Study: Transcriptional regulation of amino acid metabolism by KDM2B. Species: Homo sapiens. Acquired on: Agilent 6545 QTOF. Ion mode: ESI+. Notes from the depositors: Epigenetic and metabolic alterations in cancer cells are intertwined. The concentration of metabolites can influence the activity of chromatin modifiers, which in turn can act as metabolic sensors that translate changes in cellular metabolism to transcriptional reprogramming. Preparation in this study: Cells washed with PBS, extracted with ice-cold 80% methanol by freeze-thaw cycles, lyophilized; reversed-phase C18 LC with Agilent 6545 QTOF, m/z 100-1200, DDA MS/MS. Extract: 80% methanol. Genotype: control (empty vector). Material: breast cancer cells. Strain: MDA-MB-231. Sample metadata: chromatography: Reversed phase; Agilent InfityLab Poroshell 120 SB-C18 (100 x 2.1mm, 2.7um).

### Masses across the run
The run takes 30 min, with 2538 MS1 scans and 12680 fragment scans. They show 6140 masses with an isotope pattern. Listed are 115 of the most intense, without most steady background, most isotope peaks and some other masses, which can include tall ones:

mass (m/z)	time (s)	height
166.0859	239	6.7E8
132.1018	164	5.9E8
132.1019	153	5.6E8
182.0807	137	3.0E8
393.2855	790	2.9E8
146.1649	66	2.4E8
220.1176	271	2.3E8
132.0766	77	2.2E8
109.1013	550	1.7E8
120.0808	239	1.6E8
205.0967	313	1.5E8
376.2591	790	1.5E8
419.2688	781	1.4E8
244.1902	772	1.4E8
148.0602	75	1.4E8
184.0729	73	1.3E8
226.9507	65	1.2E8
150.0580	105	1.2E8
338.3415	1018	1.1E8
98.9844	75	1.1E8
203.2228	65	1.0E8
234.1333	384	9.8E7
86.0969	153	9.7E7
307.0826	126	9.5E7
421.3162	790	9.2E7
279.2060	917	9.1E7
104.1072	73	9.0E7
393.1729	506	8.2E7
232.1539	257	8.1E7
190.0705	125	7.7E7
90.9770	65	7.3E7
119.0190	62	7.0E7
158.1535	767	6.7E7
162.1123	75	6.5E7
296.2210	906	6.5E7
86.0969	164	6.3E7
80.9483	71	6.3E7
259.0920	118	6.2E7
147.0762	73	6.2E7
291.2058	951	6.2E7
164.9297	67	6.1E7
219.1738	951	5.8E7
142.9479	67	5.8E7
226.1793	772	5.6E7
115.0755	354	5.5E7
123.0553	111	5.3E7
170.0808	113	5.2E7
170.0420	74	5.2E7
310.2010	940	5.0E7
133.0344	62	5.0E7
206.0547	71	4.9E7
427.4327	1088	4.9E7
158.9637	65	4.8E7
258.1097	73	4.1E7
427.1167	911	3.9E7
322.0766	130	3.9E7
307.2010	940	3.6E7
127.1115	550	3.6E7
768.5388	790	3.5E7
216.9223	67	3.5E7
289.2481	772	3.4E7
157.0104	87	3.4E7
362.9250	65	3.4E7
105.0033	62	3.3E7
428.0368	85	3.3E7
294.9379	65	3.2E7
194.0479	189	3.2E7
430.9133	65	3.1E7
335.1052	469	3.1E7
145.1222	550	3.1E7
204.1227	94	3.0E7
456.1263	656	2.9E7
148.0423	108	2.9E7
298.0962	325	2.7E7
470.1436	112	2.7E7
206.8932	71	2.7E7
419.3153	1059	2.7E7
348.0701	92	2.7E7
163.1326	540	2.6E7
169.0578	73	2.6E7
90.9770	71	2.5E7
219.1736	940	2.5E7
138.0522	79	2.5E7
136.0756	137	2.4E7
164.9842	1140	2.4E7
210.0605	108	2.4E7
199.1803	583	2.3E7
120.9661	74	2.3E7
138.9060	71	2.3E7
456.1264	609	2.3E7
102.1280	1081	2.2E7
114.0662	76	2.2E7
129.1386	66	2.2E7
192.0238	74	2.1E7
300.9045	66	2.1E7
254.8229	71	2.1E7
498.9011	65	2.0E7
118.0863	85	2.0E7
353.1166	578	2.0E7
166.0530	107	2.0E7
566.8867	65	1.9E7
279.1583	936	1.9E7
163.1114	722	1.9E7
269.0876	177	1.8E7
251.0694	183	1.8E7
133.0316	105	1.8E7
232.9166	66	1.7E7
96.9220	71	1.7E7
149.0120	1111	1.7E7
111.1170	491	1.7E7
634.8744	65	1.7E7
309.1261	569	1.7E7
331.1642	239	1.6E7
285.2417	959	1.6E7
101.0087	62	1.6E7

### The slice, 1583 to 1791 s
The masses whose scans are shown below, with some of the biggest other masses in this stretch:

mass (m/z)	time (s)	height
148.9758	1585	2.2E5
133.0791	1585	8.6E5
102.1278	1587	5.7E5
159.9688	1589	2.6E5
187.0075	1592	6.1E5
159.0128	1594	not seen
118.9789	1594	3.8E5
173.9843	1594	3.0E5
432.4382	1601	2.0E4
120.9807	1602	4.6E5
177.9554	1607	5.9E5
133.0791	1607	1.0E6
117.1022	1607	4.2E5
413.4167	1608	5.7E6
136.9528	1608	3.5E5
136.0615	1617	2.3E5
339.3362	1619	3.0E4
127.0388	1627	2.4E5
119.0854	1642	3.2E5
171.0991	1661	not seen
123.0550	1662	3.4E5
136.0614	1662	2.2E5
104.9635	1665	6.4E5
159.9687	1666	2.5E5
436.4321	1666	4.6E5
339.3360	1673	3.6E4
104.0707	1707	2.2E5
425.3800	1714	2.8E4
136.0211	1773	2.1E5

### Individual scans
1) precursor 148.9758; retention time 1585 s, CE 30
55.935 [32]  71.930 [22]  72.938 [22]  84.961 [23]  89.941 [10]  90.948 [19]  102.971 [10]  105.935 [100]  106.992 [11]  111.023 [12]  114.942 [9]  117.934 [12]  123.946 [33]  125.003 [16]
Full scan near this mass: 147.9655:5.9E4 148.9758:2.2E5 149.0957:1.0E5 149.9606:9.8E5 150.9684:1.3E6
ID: Reads as inorganic or metal-containing ion.

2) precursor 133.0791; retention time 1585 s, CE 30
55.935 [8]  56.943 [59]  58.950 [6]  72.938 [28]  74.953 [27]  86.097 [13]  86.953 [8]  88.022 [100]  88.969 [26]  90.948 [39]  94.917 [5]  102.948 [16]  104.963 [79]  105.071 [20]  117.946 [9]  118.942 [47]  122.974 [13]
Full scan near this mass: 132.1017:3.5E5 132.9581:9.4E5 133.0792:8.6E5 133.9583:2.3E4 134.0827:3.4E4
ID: Ion formula probably C5H13N2S+. Much of the strong signal is not assigned to this ion. The spectrum may be mixed.

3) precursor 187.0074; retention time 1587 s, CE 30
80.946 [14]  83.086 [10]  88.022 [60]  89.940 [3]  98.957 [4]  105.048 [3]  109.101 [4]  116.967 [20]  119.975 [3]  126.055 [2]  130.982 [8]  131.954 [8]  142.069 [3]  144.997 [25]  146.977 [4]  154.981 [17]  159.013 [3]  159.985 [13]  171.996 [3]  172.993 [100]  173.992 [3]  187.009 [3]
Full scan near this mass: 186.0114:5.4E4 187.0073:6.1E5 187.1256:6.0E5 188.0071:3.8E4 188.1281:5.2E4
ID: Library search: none. Formula: undetermined. Losses from the precursor: CH4O to 154.981, C2H2O to 144.997.

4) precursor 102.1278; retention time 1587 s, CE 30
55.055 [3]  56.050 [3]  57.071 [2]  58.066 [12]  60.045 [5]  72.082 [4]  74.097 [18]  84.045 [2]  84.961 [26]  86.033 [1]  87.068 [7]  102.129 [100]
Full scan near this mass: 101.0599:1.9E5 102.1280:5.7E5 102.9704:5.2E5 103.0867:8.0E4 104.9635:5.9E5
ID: Ion formula probably C6H16N+.

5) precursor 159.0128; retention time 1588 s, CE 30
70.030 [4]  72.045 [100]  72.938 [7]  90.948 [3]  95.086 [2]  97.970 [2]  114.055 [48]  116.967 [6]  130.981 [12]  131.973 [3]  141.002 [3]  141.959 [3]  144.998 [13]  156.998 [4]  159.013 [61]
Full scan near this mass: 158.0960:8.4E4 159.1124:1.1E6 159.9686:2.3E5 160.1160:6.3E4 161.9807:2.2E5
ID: Reads as inorganic or metal-containing ion. A better scan would help confirm this.

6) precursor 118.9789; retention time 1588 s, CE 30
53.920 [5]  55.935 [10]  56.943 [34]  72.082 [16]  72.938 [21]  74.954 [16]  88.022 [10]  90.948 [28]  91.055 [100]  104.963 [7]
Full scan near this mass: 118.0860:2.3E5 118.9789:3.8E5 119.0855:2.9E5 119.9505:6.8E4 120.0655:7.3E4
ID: Reads as inorganic or metal-containing ion.

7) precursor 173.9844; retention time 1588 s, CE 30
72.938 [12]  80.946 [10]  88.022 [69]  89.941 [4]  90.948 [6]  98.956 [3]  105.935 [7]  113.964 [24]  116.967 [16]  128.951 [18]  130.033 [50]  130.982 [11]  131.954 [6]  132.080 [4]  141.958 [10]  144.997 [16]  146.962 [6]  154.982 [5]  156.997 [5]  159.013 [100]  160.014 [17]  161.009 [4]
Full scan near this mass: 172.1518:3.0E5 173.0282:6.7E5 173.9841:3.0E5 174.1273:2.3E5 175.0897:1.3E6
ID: Reads as inorganic or metal-containing ion.

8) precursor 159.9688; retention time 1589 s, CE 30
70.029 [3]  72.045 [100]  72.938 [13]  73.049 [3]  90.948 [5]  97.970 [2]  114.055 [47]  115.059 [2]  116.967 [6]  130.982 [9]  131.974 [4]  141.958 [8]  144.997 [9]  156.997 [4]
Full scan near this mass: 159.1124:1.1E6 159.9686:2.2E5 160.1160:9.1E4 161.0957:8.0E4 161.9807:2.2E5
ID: Reads as inorganic or metal-containing ion. A better scan would help confirm this.

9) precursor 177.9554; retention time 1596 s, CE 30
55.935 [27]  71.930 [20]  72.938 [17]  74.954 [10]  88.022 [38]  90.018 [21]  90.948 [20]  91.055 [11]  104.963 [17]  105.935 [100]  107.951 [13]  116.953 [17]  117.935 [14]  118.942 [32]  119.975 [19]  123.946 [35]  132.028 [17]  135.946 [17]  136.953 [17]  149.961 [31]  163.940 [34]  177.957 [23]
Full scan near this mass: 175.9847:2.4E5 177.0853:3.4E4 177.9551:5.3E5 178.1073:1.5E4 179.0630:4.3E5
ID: Reads as inorganic or metal-containing ion.

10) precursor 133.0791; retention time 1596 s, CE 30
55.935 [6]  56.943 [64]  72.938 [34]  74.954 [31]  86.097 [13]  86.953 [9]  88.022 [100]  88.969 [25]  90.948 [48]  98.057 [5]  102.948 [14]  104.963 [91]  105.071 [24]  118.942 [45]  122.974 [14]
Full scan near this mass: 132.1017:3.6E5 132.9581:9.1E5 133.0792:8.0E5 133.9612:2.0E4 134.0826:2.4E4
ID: Ion formula probably C5H13N2S+. Much of the strong signal is not assigned to this ion. The spectrum may be mixed.

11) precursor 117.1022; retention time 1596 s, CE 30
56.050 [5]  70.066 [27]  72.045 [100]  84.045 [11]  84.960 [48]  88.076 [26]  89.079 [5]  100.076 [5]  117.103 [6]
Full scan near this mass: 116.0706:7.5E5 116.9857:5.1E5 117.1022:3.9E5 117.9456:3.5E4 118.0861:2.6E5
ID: C5H13N2O+; most likely C5H12N2O as [M+H]+. No structure assigned. The spectrum may be mixed.
Possible structures for C5H12N2O [M+H]+ (probability):
- Tetramethylurea, CN(C)C(=O)N(C)C (56%)
- something else (44%)
Peaks:
- 56.050 C3H6N+
- 70.066 C4H8N+
- 72.045 C3H6NO+
- 88.076 C4H10NO+
- 100.076 C5H10NO+
- 117.103 C5H13N2O+ (precursor)

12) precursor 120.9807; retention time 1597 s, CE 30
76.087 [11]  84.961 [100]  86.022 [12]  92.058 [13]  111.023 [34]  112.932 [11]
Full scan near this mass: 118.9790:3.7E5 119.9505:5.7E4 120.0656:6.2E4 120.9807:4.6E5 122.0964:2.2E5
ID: Reads as inorganic or metal-containing ion. A better scan would help confirm this.

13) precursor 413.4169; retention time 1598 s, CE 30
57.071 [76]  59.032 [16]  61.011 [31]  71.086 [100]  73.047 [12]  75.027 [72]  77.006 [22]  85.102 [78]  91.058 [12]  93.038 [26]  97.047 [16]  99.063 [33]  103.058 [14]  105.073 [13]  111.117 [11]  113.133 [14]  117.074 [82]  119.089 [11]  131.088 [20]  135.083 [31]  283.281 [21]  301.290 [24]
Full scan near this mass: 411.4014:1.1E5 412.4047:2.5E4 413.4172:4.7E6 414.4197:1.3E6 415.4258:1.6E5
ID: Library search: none. Formula: undetermined. Fragments with one fitting formula: 113.133 C8H17+, 85.102 C6H13+.

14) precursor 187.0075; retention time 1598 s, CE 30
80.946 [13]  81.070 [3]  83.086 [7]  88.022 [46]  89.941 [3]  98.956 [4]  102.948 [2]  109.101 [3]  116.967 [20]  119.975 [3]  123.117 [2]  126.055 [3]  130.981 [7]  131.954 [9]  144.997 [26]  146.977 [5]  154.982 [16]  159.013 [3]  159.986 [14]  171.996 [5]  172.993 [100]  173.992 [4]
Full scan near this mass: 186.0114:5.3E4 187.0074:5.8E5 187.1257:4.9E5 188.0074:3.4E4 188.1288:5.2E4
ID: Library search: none. Formula: undetermined. Losses from the precursor: CH4O to 154.982, C2H2O to 144.997.

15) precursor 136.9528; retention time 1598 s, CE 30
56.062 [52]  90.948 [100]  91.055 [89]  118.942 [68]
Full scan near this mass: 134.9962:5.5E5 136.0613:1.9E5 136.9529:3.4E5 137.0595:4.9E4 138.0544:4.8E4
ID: Reads as iron adduct ion (FeCH5O4+). A better scan would help confirm this.

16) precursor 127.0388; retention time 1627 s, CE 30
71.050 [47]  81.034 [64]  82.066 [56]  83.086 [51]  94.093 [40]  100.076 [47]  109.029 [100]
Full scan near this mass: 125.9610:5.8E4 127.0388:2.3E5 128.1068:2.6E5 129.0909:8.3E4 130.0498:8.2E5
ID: Ion formula C6H7O3+; adduct and structure open.
Peaks:
- 71.050 C4H7O+
- 81.034 C5H5O+
- 109.029 C6H5O2+

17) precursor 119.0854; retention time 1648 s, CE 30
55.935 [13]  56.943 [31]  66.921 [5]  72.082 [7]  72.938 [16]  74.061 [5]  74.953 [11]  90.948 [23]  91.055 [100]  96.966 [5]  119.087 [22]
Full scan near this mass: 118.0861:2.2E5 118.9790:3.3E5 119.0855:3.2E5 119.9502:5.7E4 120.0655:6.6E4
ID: Ion formula C9H11+; adduct and structure open. May be an in-source fragment.
Peaks:
- 91.055 C7H7+
- 119.087 C9H11+ (precursor)

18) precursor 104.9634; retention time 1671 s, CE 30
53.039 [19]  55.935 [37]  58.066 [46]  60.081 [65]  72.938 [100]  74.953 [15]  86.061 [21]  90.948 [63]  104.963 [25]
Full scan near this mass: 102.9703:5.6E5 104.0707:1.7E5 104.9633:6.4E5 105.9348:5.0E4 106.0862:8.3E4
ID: Reads as iron adduct ion (FeCH5O2+).

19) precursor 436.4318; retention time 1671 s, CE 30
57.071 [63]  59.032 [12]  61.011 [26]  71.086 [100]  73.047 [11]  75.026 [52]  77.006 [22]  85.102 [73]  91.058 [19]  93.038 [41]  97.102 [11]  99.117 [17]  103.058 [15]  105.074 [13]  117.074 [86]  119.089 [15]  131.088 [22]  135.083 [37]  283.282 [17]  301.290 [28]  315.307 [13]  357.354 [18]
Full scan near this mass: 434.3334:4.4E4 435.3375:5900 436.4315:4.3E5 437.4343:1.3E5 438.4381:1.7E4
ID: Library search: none. Formula: undetermined. Fragments with one fitting formula: 99.117 C7H15+, 97.102 C7H13+, 85.102 C6H13+.

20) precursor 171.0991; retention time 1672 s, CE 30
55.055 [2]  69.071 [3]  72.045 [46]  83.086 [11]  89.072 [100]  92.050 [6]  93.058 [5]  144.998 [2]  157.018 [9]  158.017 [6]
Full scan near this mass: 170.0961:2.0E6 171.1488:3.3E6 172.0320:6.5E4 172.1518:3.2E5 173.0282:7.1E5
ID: Ion formula probably C12H12N+. What was isolated is the M+1 isotope of that ion.

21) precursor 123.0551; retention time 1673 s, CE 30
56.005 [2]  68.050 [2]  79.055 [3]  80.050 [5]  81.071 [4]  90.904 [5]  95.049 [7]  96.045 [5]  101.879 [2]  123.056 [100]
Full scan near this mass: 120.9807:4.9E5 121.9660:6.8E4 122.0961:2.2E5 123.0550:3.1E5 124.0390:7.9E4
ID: Ion formula C6H7N2O+; adduct and structure open.

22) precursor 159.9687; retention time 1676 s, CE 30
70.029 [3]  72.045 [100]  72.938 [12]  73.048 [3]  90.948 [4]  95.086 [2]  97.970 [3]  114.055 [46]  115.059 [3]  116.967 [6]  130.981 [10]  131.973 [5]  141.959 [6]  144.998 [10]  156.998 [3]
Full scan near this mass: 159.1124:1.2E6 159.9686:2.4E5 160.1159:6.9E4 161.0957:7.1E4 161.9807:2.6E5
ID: Reads as inorganic or metal-containing ion. A better scan would help confirm this.

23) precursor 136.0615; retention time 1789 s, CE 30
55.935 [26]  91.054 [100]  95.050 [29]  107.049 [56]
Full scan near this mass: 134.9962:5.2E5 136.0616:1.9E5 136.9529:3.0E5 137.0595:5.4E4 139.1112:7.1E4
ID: Ion formula probably C5H6N5+. A better scan would help confirm this.

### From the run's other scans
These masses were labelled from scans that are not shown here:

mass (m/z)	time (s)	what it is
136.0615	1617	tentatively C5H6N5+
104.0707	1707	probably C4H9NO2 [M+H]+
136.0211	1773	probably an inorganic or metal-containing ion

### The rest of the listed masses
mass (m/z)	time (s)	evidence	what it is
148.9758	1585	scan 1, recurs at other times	probably an inorganic or metal-containing ion (perhaps background, or a peak's tail)
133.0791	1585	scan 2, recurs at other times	tentatively C5H13N2S+ (the spectrum may be mixed) (perhaps background, or a peak's tail)
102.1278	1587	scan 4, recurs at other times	tentatively C6H16N+ (perhaps background, or a peak's tail)
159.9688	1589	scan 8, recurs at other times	probably an inorganic or metal-containing ion (perhaps background, or a peak's tail)
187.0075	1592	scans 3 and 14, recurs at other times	unknown (perhaps background, or a peak's tail)
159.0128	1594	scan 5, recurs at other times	probably an inorganic or metal-containing ion (not in the survey scan, so doubtful) (perhaps background, or a peak's tail)
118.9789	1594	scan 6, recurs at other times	probably an inorganic or metal-containing ion (perhaps background, or a peak's tail)
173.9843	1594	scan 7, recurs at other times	probably an inorganic or metal-containing ion (perhaps background, or a peak's tail)
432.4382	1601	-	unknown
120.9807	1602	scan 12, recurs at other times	probably an inorganic or metal-containing ion (perhaps background, or a peak's tail)
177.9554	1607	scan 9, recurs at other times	probably an inorganic or metal-containing ion (perhaps background, or a peak's tail)
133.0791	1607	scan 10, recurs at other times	tentatively C5H13N2S+ (the spectrum may be mixed) (perhaps background, or a peak's tail)
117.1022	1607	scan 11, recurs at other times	probably C5H12N2O [M+H]+ (the spectrum may be mixed) (perhaps background, or a peak's tail)
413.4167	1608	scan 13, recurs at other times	unknown (perhaps background, or a peak's tail)
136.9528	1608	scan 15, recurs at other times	probably an iron adduct ion (perhaps background, or a peak's tail)
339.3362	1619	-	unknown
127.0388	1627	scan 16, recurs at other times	C6H7O3+ (perhaps background, or a peak's tail)
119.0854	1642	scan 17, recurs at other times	probably C9H11+ (perhaps background, or a peak's tail)
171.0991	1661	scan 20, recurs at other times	perhaps an isotope peak of C12H12N+ (not in the survey scan, so doubtful) (perhaps background, or a peak's tail)
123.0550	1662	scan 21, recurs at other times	probably C6H7N2O+ (perhaps background, or a peak's tail)
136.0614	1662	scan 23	tentatively C5H6N5+
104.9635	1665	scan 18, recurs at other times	probably an iron adduct ion (perhaps background, or a peak's tail)
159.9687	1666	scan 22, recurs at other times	probably an inorganic or metal-containing ion (perhaps background, or a peak's tail)
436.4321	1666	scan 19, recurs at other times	unknown (perhaps background, or a peak's tail)
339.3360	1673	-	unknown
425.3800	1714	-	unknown